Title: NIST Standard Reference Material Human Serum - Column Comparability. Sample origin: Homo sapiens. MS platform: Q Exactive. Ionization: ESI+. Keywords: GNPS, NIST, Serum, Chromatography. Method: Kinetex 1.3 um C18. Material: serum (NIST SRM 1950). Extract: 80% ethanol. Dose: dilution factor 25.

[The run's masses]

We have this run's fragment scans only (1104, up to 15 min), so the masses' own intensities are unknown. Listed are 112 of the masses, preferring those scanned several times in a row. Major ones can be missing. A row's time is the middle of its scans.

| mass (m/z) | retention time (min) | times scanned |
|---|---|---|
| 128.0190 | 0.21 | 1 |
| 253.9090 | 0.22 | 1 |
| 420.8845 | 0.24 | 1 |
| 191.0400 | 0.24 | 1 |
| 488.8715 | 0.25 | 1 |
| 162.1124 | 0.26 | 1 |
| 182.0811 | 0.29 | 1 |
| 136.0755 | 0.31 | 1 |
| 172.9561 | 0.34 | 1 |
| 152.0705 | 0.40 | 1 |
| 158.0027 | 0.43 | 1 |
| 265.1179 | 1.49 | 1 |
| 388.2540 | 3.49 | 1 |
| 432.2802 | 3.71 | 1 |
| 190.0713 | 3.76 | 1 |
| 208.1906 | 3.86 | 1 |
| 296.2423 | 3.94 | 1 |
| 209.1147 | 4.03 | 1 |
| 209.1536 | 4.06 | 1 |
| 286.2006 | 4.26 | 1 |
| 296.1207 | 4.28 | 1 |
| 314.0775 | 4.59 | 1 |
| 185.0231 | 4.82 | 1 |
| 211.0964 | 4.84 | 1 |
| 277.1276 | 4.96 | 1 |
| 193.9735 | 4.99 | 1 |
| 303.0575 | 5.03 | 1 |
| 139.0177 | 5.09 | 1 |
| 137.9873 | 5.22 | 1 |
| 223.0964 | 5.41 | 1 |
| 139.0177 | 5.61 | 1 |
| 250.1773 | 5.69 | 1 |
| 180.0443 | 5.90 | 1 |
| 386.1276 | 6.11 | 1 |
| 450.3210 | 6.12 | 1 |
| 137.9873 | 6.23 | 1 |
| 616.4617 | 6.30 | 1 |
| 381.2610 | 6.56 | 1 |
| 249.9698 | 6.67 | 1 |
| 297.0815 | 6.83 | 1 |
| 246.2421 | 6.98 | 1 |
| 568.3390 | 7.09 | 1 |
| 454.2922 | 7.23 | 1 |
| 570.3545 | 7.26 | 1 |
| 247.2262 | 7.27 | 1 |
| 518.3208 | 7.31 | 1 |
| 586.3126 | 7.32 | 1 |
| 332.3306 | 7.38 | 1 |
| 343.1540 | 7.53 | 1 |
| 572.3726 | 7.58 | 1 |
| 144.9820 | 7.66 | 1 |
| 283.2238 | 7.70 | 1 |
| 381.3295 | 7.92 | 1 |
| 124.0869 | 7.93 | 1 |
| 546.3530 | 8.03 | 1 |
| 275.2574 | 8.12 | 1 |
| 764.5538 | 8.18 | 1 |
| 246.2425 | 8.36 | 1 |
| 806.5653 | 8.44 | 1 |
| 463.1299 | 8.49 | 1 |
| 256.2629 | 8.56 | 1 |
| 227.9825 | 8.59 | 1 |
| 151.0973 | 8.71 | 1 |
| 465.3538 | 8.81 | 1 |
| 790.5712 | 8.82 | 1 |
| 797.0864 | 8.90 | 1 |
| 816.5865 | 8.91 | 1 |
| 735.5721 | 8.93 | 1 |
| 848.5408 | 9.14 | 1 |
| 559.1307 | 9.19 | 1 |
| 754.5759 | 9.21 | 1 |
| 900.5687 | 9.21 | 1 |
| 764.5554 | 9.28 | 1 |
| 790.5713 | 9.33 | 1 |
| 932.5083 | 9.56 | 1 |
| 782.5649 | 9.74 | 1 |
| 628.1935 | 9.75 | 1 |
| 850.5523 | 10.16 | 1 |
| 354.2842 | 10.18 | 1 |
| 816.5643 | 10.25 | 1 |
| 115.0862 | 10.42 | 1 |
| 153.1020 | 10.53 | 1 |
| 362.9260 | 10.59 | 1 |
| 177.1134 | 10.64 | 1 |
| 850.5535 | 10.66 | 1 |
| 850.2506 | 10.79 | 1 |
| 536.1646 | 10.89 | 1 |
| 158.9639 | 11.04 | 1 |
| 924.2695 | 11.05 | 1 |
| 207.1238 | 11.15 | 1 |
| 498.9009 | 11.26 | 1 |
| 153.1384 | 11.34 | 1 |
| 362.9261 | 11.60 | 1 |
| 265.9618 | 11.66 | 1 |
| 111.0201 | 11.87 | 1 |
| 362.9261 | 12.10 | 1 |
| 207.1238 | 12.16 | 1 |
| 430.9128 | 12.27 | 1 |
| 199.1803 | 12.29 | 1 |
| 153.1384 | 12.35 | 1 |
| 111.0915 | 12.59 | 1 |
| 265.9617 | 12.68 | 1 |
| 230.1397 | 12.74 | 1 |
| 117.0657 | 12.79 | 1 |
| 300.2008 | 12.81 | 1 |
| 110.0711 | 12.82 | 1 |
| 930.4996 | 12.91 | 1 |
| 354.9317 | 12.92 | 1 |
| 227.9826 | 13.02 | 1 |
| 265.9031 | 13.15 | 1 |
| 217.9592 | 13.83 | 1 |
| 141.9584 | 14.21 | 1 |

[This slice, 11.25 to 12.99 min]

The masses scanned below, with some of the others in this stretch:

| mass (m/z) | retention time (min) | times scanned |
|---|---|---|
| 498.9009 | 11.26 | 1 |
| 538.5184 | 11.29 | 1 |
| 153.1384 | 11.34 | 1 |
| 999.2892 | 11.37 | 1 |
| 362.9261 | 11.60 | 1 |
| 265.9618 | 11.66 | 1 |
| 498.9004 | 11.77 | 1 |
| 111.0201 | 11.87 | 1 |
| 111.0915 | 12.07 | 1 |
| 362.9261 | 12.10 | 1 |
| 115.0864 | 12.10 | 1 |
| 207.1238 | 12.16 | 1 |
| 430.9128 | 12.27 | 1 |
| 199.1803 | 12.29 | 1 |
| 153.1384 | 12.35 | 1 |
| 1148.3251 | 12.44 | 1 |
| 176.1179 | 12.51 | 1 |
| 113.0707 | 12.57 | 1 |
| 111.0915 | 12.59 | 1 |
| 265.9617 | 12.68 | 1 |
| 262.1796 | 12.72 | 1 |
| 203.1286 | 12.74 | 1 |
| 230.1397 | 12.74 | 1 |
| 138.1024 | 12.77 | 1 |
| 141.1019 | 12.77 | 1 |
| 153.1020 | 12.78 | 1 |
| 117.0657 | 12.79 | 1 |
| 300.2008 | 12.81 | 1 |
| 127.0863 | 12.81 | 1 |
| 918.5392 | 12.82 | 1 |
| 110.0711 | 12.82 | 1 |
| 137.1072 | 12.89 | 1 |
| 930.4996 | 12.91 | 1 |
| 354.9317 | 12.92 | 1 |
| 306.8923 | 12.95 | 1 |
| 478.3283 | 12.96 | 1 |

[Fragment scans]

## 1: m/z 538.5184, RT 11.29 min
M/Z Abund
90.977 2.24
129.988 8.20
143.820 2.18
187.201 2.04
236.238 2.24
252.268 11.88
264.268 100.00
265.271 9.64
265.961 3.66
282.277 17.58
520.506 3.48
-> Tentative composition C34H68NO3+. This spectrum alone may not be enough to confirm it. (p = 0.74).
Peak assignments: 252.268 C17H34N+; 264.268 C18H34N+

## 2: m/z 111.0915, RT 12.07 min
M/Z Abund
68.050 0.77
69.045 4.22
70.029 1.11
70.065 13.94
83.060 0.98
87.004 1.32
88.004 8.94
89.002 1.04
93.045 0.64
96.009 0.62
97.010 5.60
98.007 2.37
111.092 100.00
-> Ion formula C6H11N2+; adduct and structure open. (p = 1.00).
Peak assignments: 68.050 C4H6N+ loss of C2H5N; 69.045 C3H5N2+ loss of C3H6; 70.065 C4H8N+ loss of C2H3N; 83.060 C4H7N2+ loss of C2H4; 111.092 precursor

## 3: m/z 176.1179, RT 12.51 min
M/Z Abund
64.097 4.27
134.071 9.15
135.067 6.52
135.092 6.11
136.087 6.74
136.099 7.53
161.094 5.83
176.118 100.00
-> Ion formula C10H14N3+; adduct and structure open. (p = 0.99).
Peak assignments: 134.071 C7H8N3+ loss of C3H6; 135.092 C8H11N2+ loss of C2H3N; 136.087 C7H10N3+ loss of C3H4; 136.099 C8H12N2+•; 161.094 C9H11N3+•; 176.118 precursor

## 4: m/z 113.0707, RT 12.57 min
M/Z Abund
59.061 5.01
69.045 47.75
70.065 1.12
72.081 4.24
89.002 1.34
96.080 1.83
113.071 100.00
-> Likely formula C5H8N2O ([M+H]+, ion C5H9N2O+). (p = 0.95). Likely class: Azoles.
Peak assignments: 59.061 C2H7N2+ loss of C3H2O; 69.045 C3H5N2+ loss of C2H4O; 113.071 precursor
Candidates for C5H8N2O [M+H]+, with the chance of each: OCCn1ccnc1 (0.34); none of these (0.66)

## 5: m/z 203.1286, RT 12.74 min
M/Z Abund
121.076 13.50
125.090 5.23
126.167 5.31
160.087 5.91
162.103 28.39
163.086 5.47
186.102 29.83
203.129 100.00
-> Ion formula C11H15N4+; adduct and structure open. (p = 0.98).
Peak assignments: 121.076 C7H9N2+ loss of C4H6N2; 160.087 C9H10N3+ loss of C2H5N; 162.103 C9H12N3+ loss of C2H3N; 186.102 C11H12N3+ loss of NH3; 203.129 precursor

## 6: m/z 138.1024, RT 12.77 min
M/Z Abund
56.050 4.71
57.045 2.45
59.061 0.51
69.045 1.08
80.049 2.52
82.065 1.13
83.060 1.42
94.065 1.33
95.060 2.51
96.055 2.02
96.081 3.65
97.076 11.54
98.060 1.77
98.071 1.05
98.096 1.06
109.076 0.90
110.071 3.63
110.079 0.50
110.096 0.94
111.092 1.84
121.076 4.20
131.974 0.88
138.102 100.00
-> Ion formula C7H12N3+; adduct and structure open. (p = 1.00).
Peak assignments: 56.050 C3H6N+ loss of C4H6N2; 57.045 C2H5N2+ loss of C5H7N; 59.061 C2H7N2+ loss of C5H5N; 69.045 C3H5N2+ loss of C4H7N; 80.049 C5H6N+ loss of C2H6N2; 82.065 C5H8N+ loss of C2H4N2; 83.060 C4H7N2+ loss of C3H5N; 94.065 C6H8N+ loss of CH4N2; 95.060 C5H7N2+ loss of C2H5N; 96.055 C4H6N3+ loss of C3H6; 96.081 C6H10N+ loss of CH2N2; 97.076 C5H9N2+ loss of C2H3N; 98.071 C4H8N3+ loss of C3H4; 98.096 C6H12N+ loss of CN2; 109.076 C6H9N2+ loss of CH3N; 110.071 C5H8N3+ loss of C2H4; 111.092 C6H11N2+ loss of HCN; 121.076 C7H9N2+ loss of NH3; 138.102 precursor

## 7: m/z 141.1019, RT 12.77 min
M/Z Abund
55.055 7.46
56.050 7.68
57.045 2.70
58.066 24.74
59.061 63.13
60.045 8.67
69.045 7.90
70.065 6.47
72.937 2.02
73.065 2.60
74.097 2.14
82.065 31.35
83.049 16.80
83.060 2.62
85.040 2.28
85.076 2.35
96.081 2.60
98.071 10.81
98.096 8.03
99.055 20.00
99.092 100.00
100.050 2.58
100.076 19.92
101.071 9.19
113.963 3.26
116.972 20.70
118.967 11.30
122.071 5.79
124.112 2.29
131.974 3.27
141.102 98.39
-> Likely formula C7H12N2O ([M+H]+, ion C7H13N2O+). (p = 0.92).
Peak assignments: 55.055 C4H7+ loss of C3H6N2O; 56.050 C3H6N+ loss of C4H7NO; 58.066 C3H8N+ loss of C4H5NO; 59.061 C2H7N2+ loss of C5H6O; 60.045 C2H6NO+ loss of C5H7N; 69.045 C3H5N2+ loss of C4H8O; 70.065 C4H8N+ loss of C3H5NO; 82.065 C5H8N+ loss of C2H5NO; 83.049 C5H7O+ loss of C2H6N2; 98.096 C6H12N+ loss of HNCO; 99.055 C4H7N2O+ loss of C3H6; 99.092 C5H11N2+ loss of C2H2O; 100.076 C5H10NO+ loss of C2H3N; 101.071 C4H9N2O+ loss of C3H4; 141.102 precursor
Candidates for C7H12N2O [M+H]+, with the chance of each: 4-ethyl-2-methyl-4,5-dihydro-1H-pyrimidin-6-one, CCC1CC(=O)NC(C)=N1 (0.13); none of these (0.87)

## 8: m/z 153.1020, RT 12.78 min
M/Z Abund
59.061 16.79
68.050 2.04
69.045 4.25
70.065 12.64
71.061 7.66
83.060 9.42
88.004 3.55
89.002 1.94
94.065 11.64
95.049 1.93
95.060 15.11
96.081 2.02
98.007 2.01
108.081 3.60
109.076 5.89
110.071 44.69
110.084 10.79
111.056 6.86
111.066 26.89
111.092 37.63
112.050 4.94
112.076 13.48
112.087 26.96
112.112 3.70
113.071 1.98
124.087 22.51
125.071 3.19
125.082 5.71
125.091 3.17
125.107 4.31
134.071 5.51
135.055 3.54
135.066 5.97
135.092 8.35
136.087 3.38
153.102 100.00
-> Tentative composition C8H13N2O+. (p = 0.56).
Peak assignments: 59.061 C2H7N2+ loss of C6H6O; 68.050 C4H6N+ loss of C4H7NO; 69.045 C3H5N2+ loss of C5H8O; 70.065 C4H8N+ loss of C4H5NO; 71.061 C3H7N2+ loss of C5H6O; 83.060 C4H7N2+ loss of C4H6O; 94.065 C6H8N+ loss of C2H5NO; 95.049 C6H7O+ loss of C2H6N2; 95.060 C5H7N2+ loss of C3H6O; 96.081 C6H10N+ loss of C2H3NO; 108.081 C7H10N+ loss of CH3NO; 109.076 C6H9N2+ loss of C2H4O; 111.056 C5H7N2O+ loss of C3H6; 111.092 C6H11N2+ loss of C2H2O; 112.076 C6H10NO+ loss of C2H3N; 113.071 C5H9N2O+ loss of C3H4; 125.071 C6H9N2O+ loss of C2H4; 125.107 C7H13N2+ loss of CO; 135.092 C8H11N2+ loss of H2O; 153.102 precursor

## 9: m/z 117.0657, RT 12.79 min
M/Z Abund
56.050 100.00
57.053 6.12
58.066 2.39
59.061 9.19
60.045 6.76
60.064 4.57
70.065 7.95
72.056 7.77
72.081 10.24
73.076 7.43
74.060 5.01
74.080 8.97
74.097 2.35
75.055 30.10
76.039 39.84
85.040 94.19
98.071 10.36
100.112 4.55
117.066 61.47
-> Ion formula C4H9N2O2+; adduct and structure open. (p = 1.00).
Peak assignments: 56.050 C3H6N+ loss of CH3NO2; 59.061 C2H7N2+ loss of C2H2O2; 60.045 C2H6NO+ loss of C2H3NO; 73.076 C3H9N2+ loss of CO2; 74.060 C3H8NO+ loss of HNCO; 75.055 C2H7N2O+ loss of C2H2O; 76.039 C2H6NO2+ loss of C2H3N; 85.040 C3H5N2O+ loss of CH4O; 117.066 precursor

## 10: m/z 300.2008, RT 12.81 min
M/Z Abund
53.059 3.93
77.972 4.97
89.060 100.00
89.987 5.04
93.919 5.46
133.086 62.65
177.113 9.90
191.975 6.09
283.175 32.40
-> Hexaethylene glycol, OCCOCCOCCOCCOCCOCCO or a close isomer (C12H26O7, [M+NH4]+). (p = 0.93). Likely class: Organooxygen compounds.
Peak assignments: 89.060 C4H9O2+; 133.086 C6H13O3+; 283.175 C12H27O7+ loss of NH3
Candidates for C12H26O7 [M+NH4]+, with the chance of each: Hexaethylene glycol, OCCOCCOCCOCCOCCOCCO (0.46); none of these (0.54)

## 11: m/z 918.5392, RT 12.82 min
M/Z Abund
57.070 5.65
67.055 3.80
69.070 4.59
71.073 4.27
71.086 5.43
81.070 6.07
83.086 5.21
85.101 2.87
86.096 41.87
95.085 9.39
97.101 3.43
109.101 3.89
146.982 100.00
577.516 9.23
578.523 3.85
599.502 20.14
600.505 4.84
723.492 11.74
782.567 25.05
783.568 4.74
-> No confident formula. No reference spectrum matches.

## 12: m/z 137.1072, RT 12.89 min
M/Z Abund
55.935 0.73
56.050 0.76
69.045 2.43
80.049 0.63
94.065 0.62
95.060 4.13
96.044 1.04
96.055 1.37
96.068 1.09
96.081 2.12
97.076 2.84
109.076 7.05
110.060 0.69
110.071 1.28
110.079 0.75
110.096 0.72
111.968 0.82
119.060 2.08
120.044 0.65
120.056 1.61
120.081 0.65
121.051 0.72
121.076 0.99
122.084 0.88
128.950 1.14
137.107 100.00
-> Ion formula C8H13N2+; adduct and structure open. (p = 1.00).
Peak assignments: 56.050 C3H6N+ loss of C5H7N; 69.045 C3H5N2+ loss of C5H8; 80.049 C5H6N+ loss of C3H7N; 94.065 C6H8N+ loss of C2H5N; 95.060 C5H7N2+ loss of C3H6; 96.081 C6H10N+ loss of C2H3N; 97.076 C5H9N2+ loss of C3H4; 109.076 C6H9N2+ loss of C2H4; 110.096 C7H12N+ loss of HCN; 120.081 C8H10N+ loss of NH3; 121.076 C7H9N2+ loss of CH4; 122.084 C7H10N2+•; 137.107 precursor

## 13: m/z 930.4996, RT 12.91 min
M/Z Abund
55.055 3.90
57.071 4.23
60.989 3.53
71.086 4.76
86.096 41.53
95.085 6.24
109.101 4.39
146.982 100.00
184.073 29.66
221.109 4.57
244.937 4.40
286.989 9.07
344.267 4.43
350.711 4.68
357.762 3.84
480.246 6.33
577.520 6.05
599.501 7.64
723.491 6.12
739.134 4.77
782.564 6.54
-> No confident formula. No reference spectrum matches.

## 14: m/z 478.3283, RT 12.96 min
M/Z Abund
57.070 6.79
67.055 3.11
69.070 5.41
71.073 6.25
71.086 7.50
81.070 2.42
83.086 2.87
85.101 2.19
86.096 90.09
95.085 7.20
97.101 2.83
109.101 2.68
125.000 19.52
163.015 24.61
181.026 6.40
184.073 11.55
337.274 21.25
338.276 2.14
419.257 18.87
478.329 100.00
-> [M+H-H2O]+ of LPC 16:0, C24H50NO7P. (p = 0.91).
Peak assignments: 57.070 C4H9+; 69.070 C5H9+; 71.086 C5H11+; 86.096 C5H12N+; 95.085 C7H11+; 125.000 C2H6O4P+; 163.015 C5H8O4P+; 181.026 C5H10O5P+; 184.073 C5H15NO4P+; 337.274 C21H37O3+; 419.257 C21H40O6P+ loss of C3H9N; 478.329 precursor

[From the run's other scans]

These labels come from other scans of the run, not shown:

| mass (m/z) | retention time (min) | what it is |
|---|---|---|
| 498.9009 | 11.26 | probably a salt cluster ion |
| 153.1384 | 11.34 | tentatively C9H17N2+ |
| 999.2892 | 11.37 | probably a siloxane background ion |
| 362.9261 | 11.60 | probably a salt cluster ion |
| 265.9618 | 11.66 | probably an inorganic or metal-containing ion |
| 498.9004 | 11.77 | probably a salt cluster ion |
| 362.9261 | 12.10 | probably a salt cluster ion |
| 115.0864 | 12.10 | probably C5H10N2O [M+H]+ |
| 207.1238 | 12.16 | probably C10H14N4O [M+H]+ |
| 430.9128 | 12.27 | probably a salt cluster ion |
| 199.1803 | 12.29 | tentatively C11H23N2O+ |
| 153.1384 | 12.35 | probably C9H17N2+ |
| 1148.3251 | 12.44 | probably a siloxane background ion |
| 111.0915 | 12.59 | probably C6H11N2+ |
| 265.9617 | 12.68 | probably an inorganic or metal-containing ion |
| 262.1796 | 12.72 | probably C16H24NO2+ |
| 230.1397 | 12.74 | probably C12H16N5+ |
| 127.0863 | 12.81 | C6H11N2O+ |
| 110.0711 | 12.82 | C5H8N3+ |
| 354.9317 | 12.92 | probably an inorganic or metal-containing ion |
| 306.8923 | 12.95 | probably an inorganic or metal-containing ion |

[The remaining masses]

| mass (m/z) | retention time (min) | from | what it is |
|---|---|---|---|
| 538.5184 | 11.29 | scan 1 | tentatively C34H68NO3+ |
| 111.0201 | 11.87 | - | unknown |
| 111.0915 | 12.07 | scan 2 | C6H11N2+ |
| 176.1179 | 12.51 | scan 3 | C10H14N3+ |
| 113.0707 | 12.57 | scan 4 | probably C5H8N2O [M+H]+ |
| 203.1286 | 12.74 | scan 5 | C11H15N4+ |
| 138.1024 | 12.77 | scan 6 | C7H12N3+ |
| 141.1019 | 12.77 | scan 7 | probably C7H12N2O [M+H]+ |
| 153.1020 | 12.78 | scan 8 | tentatively C8H13N2O+ |
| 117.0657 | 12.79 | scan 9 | C4H9N2O2+ |
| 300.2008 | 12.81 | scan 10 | Hexaethylene glycol or an isomer, C12H26O7 [M+NH4]+, usually a lab contaminant |
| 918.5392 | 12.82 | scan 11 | unknown |
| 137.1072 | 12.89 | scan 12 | C8H13N2+ |
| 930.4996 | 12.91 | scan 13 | unknown |
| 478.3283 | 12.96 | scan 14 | LPC 16:0, C24H50NO7P [M+H-H2O]+ |